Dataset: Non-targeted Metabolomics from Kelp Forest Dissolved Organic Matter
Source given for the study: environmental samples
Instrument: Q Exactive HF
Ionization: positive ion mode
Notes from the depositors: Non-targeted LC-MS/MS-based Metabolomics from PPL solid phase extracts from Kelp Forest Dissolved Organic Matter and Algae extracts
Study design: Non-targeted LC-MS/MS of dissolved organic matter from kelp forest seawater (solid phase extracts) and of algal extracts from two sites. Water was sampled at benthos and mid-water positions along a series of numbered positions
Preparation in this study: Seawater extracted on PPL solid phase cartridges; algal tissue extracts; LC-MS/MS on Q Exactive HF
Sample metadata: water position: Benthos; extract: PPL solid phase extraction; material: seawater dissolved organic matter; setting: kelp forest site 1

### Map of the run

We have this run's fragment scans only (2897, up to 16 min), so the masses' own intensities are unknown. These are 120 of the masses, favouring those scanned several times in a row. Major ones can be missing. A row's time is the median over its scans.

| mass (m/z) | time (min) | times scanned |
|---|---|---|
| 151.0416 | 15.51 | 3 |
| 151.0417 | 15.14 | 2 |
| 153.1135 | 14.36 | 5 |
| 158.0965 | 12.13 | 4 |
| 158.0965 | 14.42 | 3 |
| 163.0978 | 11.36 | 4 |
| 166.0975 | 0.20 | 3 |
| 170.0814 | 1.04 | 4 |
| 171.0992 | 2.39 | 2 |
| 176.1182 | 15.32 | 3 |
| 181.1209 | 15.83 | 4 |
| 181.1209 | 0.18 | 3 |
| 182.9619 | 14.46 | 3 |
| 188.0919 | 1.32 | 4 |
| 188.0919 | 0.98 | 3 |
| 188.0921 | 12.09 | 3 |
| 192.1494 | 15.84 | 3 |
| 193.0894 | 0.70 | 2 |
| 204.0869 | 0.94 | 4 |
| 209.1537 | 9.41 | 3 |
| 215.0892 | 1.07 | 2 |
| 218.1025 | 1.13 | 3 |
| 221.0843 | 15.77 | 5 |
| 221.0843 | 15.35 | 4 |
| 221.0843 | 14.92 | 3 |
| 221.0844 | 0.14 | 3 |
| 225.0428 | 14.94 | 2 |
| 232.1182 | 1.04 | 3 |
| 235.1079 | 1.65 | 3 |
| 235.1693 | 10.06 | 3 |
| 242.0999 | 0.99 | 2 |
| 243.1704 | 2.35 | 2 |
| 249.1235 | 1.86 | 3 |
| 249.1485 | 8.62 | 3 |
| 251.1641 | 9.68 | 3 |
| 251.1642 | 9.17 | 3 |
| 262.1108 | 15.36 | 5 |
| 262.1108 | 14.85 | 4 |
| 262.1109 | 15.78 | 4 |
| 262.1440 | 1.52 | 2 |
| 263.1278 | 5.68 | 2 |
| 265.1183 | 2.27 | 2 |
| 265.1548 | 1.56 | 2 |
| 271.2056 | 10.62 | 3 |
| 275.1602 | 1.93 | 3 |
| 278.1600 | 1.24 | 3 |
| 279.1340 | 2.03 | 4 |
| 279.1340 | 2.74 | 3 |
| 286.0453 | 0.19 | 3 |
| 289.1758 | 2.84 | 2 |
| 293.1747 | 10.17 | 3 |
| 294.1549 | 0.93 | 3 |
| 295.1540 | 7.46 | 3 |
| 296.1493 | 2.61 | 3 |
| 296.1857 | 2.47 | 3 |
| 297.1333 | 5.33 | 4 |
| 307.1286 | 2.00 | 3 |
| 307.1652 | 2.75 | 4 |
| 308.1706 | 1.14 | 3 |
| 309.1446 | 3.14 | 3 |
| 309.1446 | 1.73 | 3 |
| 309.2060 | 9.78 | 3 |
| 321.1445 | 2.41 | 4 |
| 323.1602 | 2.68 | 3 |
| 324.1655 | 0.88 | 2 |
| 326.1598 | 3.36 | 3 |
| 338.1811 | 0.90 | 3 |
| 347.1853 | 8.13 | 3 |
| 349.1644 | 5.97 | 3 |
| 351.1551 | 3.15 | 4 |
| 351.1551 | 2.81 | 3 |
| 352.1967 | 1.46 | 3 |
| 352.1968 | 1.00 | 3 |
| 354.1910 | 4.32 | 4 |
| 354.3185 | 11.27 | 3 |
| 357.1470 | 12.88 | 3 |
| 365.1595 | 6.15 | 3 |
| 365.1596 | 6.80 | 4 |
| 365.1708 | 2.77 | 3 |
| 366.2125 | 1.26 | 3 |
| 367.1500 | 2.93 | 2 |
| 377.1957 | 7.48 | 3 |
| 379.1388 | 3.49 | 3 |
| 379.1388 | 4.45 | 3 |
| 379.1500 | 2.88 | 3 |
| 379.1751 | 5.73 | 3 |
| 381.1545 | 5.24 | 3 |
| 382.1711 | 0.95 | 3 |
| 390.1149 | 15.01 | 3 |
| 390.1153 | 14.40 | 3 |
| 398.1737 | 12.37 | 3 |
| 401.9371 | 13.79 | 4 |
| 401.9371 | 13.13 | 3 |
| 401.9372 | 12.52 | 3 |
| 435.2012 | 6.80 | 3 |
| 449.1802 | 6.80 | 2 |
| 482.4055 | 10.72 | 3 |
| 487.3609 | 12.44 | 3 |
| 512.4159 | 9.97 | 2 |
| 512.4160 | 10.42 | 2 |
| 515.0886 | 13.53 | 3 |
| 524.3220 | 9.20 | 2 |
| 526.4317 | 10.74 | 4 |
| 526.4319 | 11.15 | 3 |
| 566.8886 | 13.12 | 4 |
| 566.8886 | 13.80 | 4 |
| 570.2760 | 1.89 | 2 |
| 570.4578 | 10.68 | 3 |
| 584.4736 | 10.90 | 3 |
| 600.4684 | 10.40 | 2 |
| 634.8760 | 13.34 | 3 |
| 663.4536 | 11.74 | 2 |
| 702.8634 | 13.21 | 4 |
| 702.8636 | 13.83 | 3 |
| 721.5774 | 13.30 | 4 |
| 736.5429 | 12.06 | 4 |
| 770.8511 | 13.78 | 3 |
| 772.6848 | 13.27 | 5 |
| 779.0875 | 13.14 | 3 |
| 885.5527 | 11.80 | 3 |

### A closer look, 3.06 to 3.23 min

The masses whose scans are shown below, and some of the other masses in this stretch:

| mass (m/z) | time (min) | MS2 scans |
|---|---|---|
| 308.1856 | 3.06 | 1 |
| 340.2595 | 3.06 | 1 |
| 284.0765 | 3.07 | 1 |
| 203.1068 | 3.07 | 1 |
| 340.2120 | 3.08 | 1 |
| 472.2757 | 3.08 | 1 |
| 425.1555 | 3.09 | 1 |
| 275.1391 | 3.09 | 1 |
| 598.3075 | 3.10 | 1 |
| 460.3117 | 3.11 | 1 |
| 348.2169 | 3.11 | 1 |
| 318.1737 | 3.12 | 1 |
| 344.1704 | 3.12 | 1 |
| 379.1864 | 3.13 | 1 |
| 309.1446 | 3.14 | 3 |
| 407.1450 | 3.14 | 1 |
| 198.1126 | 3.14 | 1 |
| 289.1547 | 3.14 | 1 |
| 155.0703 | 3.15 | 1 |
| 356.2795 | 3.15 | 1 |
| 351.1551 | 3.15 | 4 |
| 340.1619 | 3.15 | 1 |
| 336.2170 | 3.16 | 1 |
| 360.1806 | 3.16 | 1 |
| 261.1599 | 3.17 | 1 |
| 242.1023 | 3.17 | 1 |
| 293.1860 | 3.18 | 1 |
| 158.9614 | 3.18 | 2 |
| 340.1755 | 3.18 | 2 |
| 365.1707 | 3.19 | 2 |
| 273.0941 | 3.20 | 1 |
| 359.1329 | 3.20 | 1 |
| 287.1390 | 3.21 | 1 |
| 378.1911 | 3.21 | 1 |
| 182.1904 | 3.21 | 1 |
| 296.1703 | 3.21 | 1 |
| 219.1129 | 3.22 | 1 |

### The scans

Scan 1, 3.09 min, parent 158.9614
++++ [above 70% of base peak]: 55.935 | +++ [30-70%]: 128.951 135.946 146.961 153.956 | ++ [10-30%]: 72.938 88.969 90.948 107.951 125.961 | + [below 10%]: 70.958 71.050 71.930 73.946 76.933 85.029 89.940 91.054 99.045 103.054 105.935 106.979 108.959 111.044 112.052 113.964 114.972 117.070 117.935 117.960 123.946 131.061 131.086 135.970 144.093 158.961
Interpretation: Reads as salt cluster ion. Estimated probability 0.80.

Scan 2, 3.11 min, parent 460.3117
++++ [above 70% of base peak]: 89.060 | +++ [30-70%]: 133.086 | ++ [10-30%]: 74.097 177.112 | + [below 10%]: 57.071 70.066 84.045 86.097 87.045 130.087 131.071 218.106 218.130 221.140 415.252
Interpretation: Ion formula probably C20H46NO10+. Estimated probability 0.57.
Candidates for C20H42O10 [M+NH4]+, with the chance of each:
- CC(C)(C)OOCCOCCOCCOCCOCCOCCOCCOCCO (in silico) (0.10)
- PEG-10EO, CCOCCOCCOCCOCCOCCOCCOCCOCCOCCO (0.04)
- other (0.86)
Fragment ions:
- m/z 87.045 C4H7O2+
- m/z 89.060 C4H9O2+
- m/z 133.086 C6H13O3+
- m/z 177.112 C8H17O4+

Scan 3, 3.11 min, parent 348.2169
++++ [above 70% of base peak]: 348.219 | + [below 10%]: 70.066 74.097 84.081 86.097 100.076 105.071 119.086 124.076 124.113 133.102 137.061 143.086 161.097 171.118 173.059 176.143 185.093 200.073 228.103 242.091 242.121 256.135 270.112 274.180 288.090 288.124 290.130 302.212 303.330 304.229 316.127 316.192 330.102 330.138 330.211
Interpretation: Likely formula C20H29NO4 ([M+H]+, ion C20H30NO4+). Estimated probability 0.92.
Candidates for C20H29NO4 [M+H]+, with the chance of each:
- Fedrilate, CC(CCN1CCOCC1)OC(=O)C1(c2ccccc2)CCOCC1 (0.46)
- other (0.54)
Fragment ions:
- m/z 70.066 C4H8N+
- m/z 74.097 C4H12N+
- m/z 84.081 C5H10N+
- m/z 86.097 C5H12N+
- m/z 100.076 C5H10NO+
- m/z 105.071 C8H9+
- m/z 119.086 C9H11+
- m/z 124.076 C7H10NO+
- m/z 124.113 C8H14N+
- m/z 133.102 C10H13+
- m/z 137.061 C8H9O2+
- m/z 143.086 C11H11+
- m/z 161.097 C11H13O+ loss of C9H17NO3
- m/z 171.118 C13H15+ loss of C7H15NO4
- m/z 173.059 C11H9O2+ loss of C9H21NO2
- m/z 176.143 C12H18N+ loss of C8H12O4
- m/z 274.180 C17H24NO2+ loss of C3H6O2
- m/z 302.212 C19H28NO2+ loss of CH2O2
- m/z 348.219 C20H30NO4+ (precursor)

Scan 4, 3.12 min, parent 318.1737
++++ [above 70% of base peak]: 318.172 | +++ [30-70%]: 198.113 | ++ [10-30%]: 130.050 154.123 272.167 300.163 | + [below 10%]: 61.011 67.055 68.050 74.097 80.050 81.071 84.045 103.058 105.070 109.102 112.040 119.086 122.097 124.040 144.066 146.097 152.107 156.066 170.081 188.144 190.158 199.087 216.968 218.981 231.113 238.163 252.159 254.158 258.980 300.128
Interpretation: Likely formula C15H27NO4S ([M+H]+, ion C15H28NO4S+). Estimated probability 0.83.
Fragment ions:
- m/z 61.011 C2H5S+
- m/z 67.055 C5H7+
- m/z 68.050 C4H6N+
- m/z 74.097 C4H12N+
- m/z 80.050 C5H6N+
- m/z 81.071 C6H9+
- m/z 84.045 C4H6NO+
- m/z 103.058 C5H11S+
- m/z 109.102 C8H13+
- m/z 119.086 C9H11+
- m/z 124.040 C6H6NO2+
- m/z 130.050 C5H8NO3+ loss of C10H20OS
- m/z 144.066 C6H10NO3+ loss of C9H18OS
- m/z 146.097 C10H12N+
- m/z 152.107 C9H14NO+ loss of C6H14O3S
- m/z 154.123 C9H16NO+ loss of C6H12O3S
- m/z 156.066 C7H10NO3+ loss of C8H18OS
- m/z 170.081 C8H12NO3+ loss of C7H16OS
- m/z 188.144 C13H18N+
- m/z 198.113 C10H16NO3+ loss of C5H12OS
- m/z 238.163 C14H24NS+ loss of CH4O4
- m/z 252.159 C14H22NO3+
- m/z 254.158 C14H24NOS+ loss of CH2O2 + H2O
- m/z 272.167 C14H26NO2S+ loss of CH2O2
- m/z 300.163 C15H26NO3S+ loss of H2O
- m/z 318.172 C15H28NO4S+ (precursor)

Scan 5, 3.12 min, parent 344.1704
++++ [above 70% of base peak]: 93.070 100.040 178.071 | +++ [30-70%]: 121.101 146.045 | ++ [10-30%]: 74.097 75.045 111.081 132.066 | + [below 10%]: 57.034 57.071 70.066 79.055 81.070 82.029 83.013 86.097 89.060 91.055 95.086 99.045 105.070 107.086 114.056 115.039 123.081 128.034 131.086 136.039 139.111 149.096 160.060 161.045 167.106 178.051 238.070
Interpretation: Likely formula C16H25NO7 ([M+H]+, ion C16H26NO7+). Estimated probability 0.93.
Candidates for C16H25NO7 [M+H]+, with the chance of each:
- COC(=O)CC(O)C(NCC=C(C)CCC=C(C)C(=O)O)C(=O)O (in silico) (0.11)
- other (0.89)
Fragment ions:
- m/z 57.034 C3H5O+
- m/z 74.097 C4H12N+
- m/z 75.045 C3H7O2+
- m/z 81.070 C6H9+
- m/z 82.029 C4H4NO+
- m/z 91.055 C7H7+
- m/z 93.070 C7H9+
- m/z 100.040 C4H6NO2+
- m/z 105.070 C8H9+
- m/z 111.081 C7H11O+
- m/z 121.101 C9H13+
- m/z 132.066 C5H10NO3+
- m/z 146.045 C5H8NO4+ loss of C11H18O3
- m/z 149.096 C10H13O+ loss of C6H13NO6
- m/z 160.060 C6H10NO4+ loss of C10H16O3
- m/z 178.051 C9H8NO3+
- m/z 178.071 C6H12NO5+ loss of C10H14O2

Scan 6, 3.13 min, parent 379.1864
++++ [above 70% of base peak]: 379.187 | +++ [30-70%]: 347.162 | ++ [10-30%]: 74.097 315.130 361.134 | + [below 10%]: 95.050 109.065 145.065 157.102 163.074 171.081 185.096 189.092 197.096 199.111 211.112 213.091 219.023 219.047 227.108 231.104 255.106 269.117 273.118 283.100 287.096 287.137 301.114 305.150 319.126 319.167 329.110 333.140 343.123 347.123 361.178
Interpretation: Neutral losses: CH4O to 347.162. Small ions: 157.102 C12H13+, 145.065 C10H9O+, 109.065 C7H9O+, 95.050 C6H7O+.

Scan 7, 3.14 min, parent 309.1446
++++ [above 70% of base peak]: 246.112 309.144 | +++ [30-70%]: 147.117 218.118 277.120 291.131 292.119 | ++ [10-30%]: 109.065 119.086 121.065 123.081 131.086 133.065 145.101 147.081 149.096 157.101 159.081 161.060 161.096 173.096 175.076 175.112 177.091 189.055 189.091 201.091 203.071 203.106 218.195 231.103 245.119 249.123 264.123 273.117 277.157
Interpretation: The ion is C15H21N2O5+. Estimated probability 0.99.
Fragment ions:
- m/z 109.065 C7H9O+
- m/z 119.086 C9H11+ loss of C6H10N2O5
- m/z 121.065 C8H9O+ loss of C7H12N2O4
- m/z 123.081 C8H11O+ loss of C7H10N2O4
- m/z 131.086 C10H11+ loss of C5H10N2O5
- m/z 133.065 C9H9O+ loss of C6H12N2O4
- m/z 145.101 C11H13+ loss of C4H8N2O5
- m/z 147.081 C10H11O+ loss of C5H10N2O4
- m/z 147.117 C11H15+ loss of C4H6N2O5
- m/z 149.096 C10H13O+ loss of C5H8N2O4
- m/z 157.101 C12H13+ loss of C3H8N2O5
- m/z 159.081 C11H11O+ loss of C4H10N2O4
- m/z 161.060 C10H9O2+ loss of C5H12N2O3
- m/z 161.096 C11H13O+ loss of C4H8N2O4
- m/z 173.096 C12H13O+ loss of C3H8N2O4
- m/z 175.076 C11H11O2+ loss of C4H10N2O3
- m/z 175.112 C12H15O+ loss of C3H6N2O4
- m/z 177.091 C11H13O2+ loss of C4H8N2O3
- m/z 189.055 C11H9O3+ loss of C4H12N2O2
- m/z 189.091 C12H13O2+ loss of C3H8N2O3
- m/z 201.091 C13H13O2+ loss of C2H8N2O3
- m/z 203.071 C12H11O3+ loss of C3H10N2O2
- m/z 218.118 C13H16NO2+ loss of C2H5NO3
- m/z 231.103 C14H15O3+ loss of CH6N2O2
- m/z 246.112 C14H16NO3+ loss of CH5NO2
- m/z 249.123 C13H17N2O3+ loss of C2H4O2
- m/z 264.123 C14H18NO4+ loss of CH3NO
- m/z 292.119 C15H18NO5+ loss of NH3
- m/z 309.144 C15H21N2O5+ (precursor)

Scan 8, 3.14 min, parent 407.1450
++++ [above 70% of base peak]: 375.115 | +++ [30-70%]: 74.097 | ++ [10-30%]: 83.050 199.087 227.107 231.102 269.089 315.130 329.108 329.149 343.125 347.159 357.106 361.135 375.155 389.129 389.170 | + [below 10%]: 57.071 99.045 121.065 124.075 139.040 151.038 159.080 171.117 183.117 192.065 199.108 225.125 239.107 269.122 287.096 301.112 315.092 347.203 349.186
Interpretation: Ion formula probably C19H23N2O8+. This ion alone may not settle the call.

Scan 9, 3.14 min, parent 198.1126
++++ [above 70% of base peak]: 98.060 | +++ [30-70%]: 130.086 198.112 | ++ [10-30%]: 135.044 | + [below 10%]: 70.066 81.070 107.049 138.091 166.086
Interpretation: The ion is C10H16NO3+. Estimated probability 1.00.
Fragment ions:
- m/z 70.066 C4H8N+ loss of C6H8O3
- m/z 81.070 C6H9+ loss of C4H7NO3
- m/z 98.060 C5H8NO+ loss of C5H8O2
- m/z 107.049 C7H7O+ loss of C3H9NO2
- m/z 130.086 C6H12NO2+ loss of C4H4O
- m/z 135.044 C8H7O2+
- m/z 166.086 C9H12NO2+ loss of CH4O
- m/z 198.112 C10H16NO3+ (precursor)

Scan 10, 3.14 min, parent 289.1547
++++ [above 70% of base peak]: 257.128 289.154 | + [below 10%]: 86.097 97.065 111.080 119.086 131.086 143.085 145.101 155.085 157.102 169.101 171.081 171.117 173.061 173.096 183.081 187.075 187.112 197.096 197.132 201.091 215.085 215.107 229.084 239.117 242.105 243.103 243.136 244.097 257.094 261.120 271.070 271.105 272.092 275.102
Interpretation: Likely formula C16H20N2O3 ([M+H]+, ion C16H21N2O3+). Estimated probability 0.85.
Candidates for C16H20N2O3 [M+H]+, with the chance of each:
- COC(=O)c1ccc(C)cc1C1=NC(C)(C(C)C)C(=O)N1 (0.45)
- Imazamethabenz methyl (meta), COC(=O)c1cc(C)ccc1C1=NC(C)(C(C)C)C(=O)N1 (0.03)
- other (0.52)
Fragment ions:
- m/z 145.101 C11H13+ loss of C5H8N2O3
- m/z 173.096 C12H13O+ loss of C4H8N2O2
- m/z 187.075 C12H11O2+ loss of C4H10N2O
- m/z 201.091 C13H13O2+ loss of C3H8N2O
- m/z 215.107 C14H15O2+ loss of C2H6N2O
- m/z 239.117 C15H15N2O+
- m/z 242.105 C14H14N2O2+•
- m/z 244.097 C14H14NO3+ loss of C2H7N
- m/z 257.128 C15H17N2O2+ loss of CH4O
- m/z 289.154 C16H21N2O3+ (precursor)

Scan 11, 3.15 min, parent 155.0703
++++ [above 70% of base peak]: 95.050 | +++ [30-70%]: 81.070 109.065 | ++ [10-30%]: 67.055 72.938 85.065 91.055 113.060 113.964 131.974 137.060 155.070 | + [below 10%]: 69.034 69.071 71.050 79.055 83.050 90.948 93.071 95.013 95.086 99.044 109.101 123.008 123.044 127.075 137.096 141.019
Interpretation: The ion is C8H11O3+. Estimated probability 0.99.
Fragment ions:
- m/z 67.055 C5H7+ loss of C3H4O3
- m/z 69.034 C4H5O+ loss of C4H6O2
- m/z 71.050 C4H7O+ loss of C4H4O2
- m/z 79.055 C6H7+ loss of C2H4O3
- m/z 81.070 C6H9+ loss of C2H2O3
- m/z 85.065 C5H9O+ loss of C3H2O2
- m/z 91.055 C7H7+ loss of CH2O2 + H2O
- m/z 93.071 C7H9+ loss of CH2O3
- m/z 95.013 C5H3O2+ loss of C3H8O
- m/z 95.050 C6H7O+ loss of C2H4O2
- m/z 109.065 C7H9O+ loss of CH2O2
- m/z 113.060 C6H9O2+ loss of C2H2O
- m/z 127.075 C7H11O2+ loss of CO
- m/z 137.060 C8H9O2+ loss of H2O
- m/z 155.070 C8H11O3+ (precursor)

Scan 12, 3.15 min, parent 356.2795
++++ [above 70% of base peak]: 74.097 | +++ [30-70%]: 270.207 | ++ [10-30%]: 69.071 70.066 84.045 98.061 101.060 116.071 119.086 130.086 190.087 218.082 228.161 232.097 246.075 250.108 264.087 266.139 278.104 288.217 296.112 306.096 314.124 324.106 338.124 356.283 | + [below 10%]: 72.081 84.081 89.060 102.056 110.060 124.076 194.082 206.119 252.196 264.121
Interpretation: The ion is C20H38NO4+. Estimated probability 0.98.
Fragment ions:
- m/z 69.071 C5H9+
- m/z 70.066 C4H8N+
- m/z 72.081 C4H10N+
- m/z 74.097 C4H12N+
- m/z 84.045 C4H6NO+
- m/z 84.081 C5H10N+
- m/z 98.061 C5H8NO+
- m/z 101.060 C5H9O2+
- m/z 102.056 C4H8NO2+
- m/z 110.060 C6H8NO+
- m/z 116.071 C5H10NO2+
- m/z 119.086 C9H11+
- m/z 124.076 C7H10NO+
- m/z 130.086 C6H12NO2+
- m/z 228.161 C12H22NO3+ loss of C8H16O
- m/z 252.196 C15H26NO2+ loss of C5H12O2
- m/z 270.207 C15H28NO3+ loss of C5H10O
- m/z 288.217 C15H30NO4+ loss of C5H8
- m/z 356.283 C20H38NO4+ (precursor)

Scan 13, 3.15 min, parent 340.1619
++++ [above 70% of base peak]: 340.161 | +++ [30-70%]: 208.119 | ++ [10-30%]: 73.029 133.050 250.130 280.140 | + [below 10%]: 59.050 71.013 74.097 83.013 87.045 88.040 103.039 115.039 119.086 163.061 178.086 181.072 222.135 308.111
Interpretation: Neutral losses: C5H8O4 to 208.119. Small ions: 133.050 C5H9O4+, 87.045 C4H7O2+, 74.097 C4H12N+.

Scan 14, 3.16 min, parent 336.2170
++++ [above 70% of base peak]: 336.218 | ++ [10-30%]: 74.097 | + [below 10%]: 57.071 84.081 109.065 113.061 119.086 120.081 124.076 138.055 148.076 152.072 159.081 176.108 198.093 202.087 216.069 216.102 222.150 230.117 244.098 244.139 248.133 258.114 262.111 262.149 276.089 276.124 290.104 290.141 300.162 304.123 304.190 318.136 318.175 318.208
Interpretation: Likely formula C19H29NO4 ([M+H]+, ion C19H30NO4+).

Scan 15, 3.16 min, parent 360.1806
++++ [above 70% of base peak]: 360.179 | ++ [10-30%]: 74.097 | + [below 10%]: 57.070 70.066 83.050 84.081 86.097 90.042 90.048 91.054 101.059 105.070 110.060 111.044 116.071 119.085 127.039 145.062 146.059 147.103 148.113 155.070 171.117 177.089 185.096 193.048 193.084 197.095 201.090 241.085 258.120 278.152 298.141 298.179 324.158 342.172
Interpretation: Small ions: 171.117 C13H15+, 155.070 C8H11O3+, 119.085 C9H11+, 116.071 C5H10NO2+, 111.044 C6H7O2+, 110.060 C6H8NO+, 105.070 C8H9+, 91.054 C7H7+, 86.097 C5H12N+, 84.081 C5H10N+, 83.050 C5H7O+, 74.097 C4H12N+, 70.066 C4H8N+, 57.070 C4H9+. Often a marker: 84.081 (lysine or pipecolate immonium); isomers are possible.

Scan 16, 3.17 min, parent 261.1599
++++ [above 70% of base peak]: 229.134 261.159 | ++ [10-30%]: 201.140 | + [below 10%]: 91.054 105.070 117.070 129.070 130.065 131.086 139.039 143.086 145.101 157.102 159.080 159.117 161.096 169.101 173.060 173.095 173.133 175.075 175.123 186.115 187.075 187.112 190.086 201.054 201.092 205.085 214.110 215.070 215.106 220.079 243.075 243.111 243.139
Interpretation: Ion formula probably C15H21N2O2+. Estimated probability 0.84.
Fragment ions:
- m/z 130.065 C9H8N+ loss of C6H13NO2
- m/z 145.101 C11H13+ loss of C4H8N2O2
- m/z 159.080 C11H11O+ loss of C4H10N2O
- m/z 187.075 C12H11O2+ loss of C3H10N2
- m/z 187.112 C13H15O+ loss of C2H6N2O
- m/z 201.092 C13H13O2+ loss of C2H8N2
- m/z 201.140 C13H17N2+ loss of C2H4O2
- m/z 215.106 C14H15O2+ loss of CH6N2
- m/z 229.134 C14H17N2O+ loss of CH4O
- m/z 261.159 C15H21N2O2+ (precursor)

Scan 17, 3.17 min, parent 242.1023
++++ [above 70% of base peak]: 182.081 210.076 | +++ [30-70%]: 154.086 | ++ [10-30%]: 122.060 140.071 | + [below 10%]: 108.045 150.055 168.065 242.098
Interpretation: Likely formula C11H15NO5 ([M+H]+, ion C11H16NO5+). Estimated probability 0.90.
Fragment ions:
- m/z 108.045 C6H6NO+ loss of C5H10O4
- m/z 122.060 C7H8NO+ loss of C4H8O4
- m/z 140.071 C7H10NO2+ loss of C4H6O3
- m/z 150.055 C8H8NO2+ loss of C3H8O3
- m/z 154.086 C8H12NO2+ loss of C3H4O3
- m/z 168.065 C8H10NO3+ loss of C3H6O2
- m/z 182.081 C9H12NO3+ loss of C2H4O2
- m/z 210.076 C10H12NO4+ loss of CH4O

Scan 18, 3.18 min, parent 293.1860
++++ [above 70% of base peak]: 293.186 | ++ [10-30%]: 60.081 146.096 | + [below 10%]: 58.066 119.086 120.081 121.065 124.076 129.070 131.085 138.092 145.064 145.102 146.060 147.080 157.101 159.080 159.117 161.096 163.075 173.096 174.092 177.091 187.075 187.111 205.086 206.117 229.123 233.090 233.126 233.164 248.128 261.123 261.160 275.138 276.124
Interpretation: Likely formula C16H24N2O3 ([M+H]+, ion C16H25N2O3+). Estimated probability 0.79.
Fragment ions:
- m/z 58.066 C3H8N+
- m/z 60.081 C3H10N+
- m/z 119.086 C9H11+ loss of C7H14N2O3
- m/z 120.081 C8H10N+ loss of C8H15NO3
- m/z 121.065 C8H9O+ loss of C8H16N2O2
- m/z 124.076 C7H10NO+ loss of C9H15NO2
- m/z 129.070 C10H9+ loss of C6H16N2O3
- m/z 131.085 C10H11+ loss of C6H14N2O3
- m/z 138.092 C8H12NO+ loss of C8H13NO2
- m/z 145.064 C10H9O+ loss of C6H16N2O2
- m/z 145.102 C11H13+ loss of C5H12N2O3
- m/z 146.060 C9H8NO+ loss of C7H17NO2
- m/z 146.096 C10H12N+ loss of C6H13NO3
- m/z 147.080 C10H11O+ loss of C6H14N2O2
- m/z 157.101 C12H13+ loss of C4H12N2O3
- m/z 159.080 C11H11O+ loss of C5H14N2O2
- m/z 159.117 C12H15+ loss of C4H10N2O3
- m/z 161.096 C11H13O+ loss of C5H12N2O2
- m/z 163.075 C10H11O2+ loss of C6H14N2O
- m/z 173.096 C12H13O+ loss of C4H12N2O2
- m/z 174.092 C11H12NO+ loss of C5H13NO2
- m/z 177.091 C11H13O2+ loss of C5H12N2O
- m/z 205.086 C12H13O3+ loss of C4H12N2
- m/z 206.117 C12H16NO2+ loss of C4H9NO
- m/z 229.123 C15H17O2+
- m/z 248.128 C14H18NO3+ loss of C2H7N
- m/z 261.160 C15H21N2O2+ loss of CH4O
- m/z 293.186 C16H25N2O3+ (precursor)

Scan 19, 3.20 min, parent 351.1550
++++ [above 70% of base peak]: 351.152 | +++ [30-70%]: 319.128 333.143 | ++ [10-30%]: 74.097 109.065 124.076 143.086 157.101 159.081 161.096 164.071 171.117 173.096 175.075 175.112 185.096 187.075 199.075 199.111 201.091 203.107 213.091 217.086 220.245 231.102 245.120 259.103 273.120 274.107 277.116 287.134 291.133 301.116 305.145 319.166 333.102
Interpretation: Small ions: 173.096 C12H13O+, 157.101 C12H13+, 143.086 C11H11+, 124.076 C7H10NO+, 109.065 C7H9O+, 74.097 C4H12N+.

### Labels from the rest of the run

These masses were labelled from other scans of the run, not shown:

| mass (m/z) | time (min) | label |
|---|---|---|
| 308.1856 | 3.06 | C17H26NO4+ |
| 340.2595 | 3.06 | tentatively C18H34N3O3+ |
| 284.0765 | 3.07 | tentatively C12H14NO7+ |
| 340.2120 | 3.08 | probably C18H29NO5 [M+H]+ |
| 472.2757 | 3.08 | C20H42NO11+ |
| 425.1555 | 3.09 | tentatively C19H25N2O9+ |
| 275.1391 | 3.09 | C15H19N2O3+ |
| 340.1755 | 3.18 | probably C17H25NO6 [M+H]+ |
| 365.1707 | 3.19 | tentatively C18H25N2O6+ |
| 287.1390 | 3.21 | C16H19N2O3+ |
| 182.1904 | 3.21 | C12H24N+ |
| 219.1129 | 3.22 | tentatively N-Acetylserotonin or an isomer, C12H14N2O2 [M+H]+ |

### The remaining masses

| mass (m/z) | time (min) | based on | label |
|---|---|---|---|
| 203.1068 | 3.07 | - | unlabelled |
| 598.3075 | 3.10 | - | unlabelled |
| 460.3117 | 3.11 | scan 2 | tentatively C20H46NO10+ |
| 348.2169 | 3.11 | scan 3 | probably C20H29NO4 [M+H]+ |
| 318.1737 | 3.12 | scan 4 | probably C15H27NO4S [M+H]+ |
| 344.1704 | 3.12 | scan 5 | probably C16H25NO7 [M+H]+ |
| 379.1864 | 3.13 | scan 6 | unlabelled |
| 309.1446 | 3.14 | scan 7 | C15H21N2O5+ |
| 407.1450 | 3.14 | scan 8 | tentatively C19H23N2O8+ |
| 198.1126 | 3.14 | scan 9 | C10H16NO3+ |
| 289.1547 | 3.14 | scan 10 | probably C16H20N2O3 [M+H]+ |
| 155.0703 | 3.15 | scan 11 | C8H11O3+ |
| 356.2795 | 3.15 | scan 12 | C20H38NO4+ |
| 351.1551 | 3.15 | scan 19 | unlabelled |
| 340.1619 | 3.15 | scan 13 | unlabelled |
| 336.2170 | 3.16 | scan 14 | probably C19H29NO4 [M+H]+ |
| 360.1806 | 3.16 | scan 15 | unlabelled |
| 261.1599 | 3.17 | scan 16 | tentatively C15H21N2O2+ |
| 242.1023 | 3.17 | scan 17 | probably C11H15NO5 [M+H]+ |
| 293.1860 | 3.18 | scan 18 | probably C16H24N2O3 [M+H]+ |
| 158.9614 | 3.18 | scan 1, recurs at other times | probably a salt cluster ion (perhaps background, or a peak's tail) |
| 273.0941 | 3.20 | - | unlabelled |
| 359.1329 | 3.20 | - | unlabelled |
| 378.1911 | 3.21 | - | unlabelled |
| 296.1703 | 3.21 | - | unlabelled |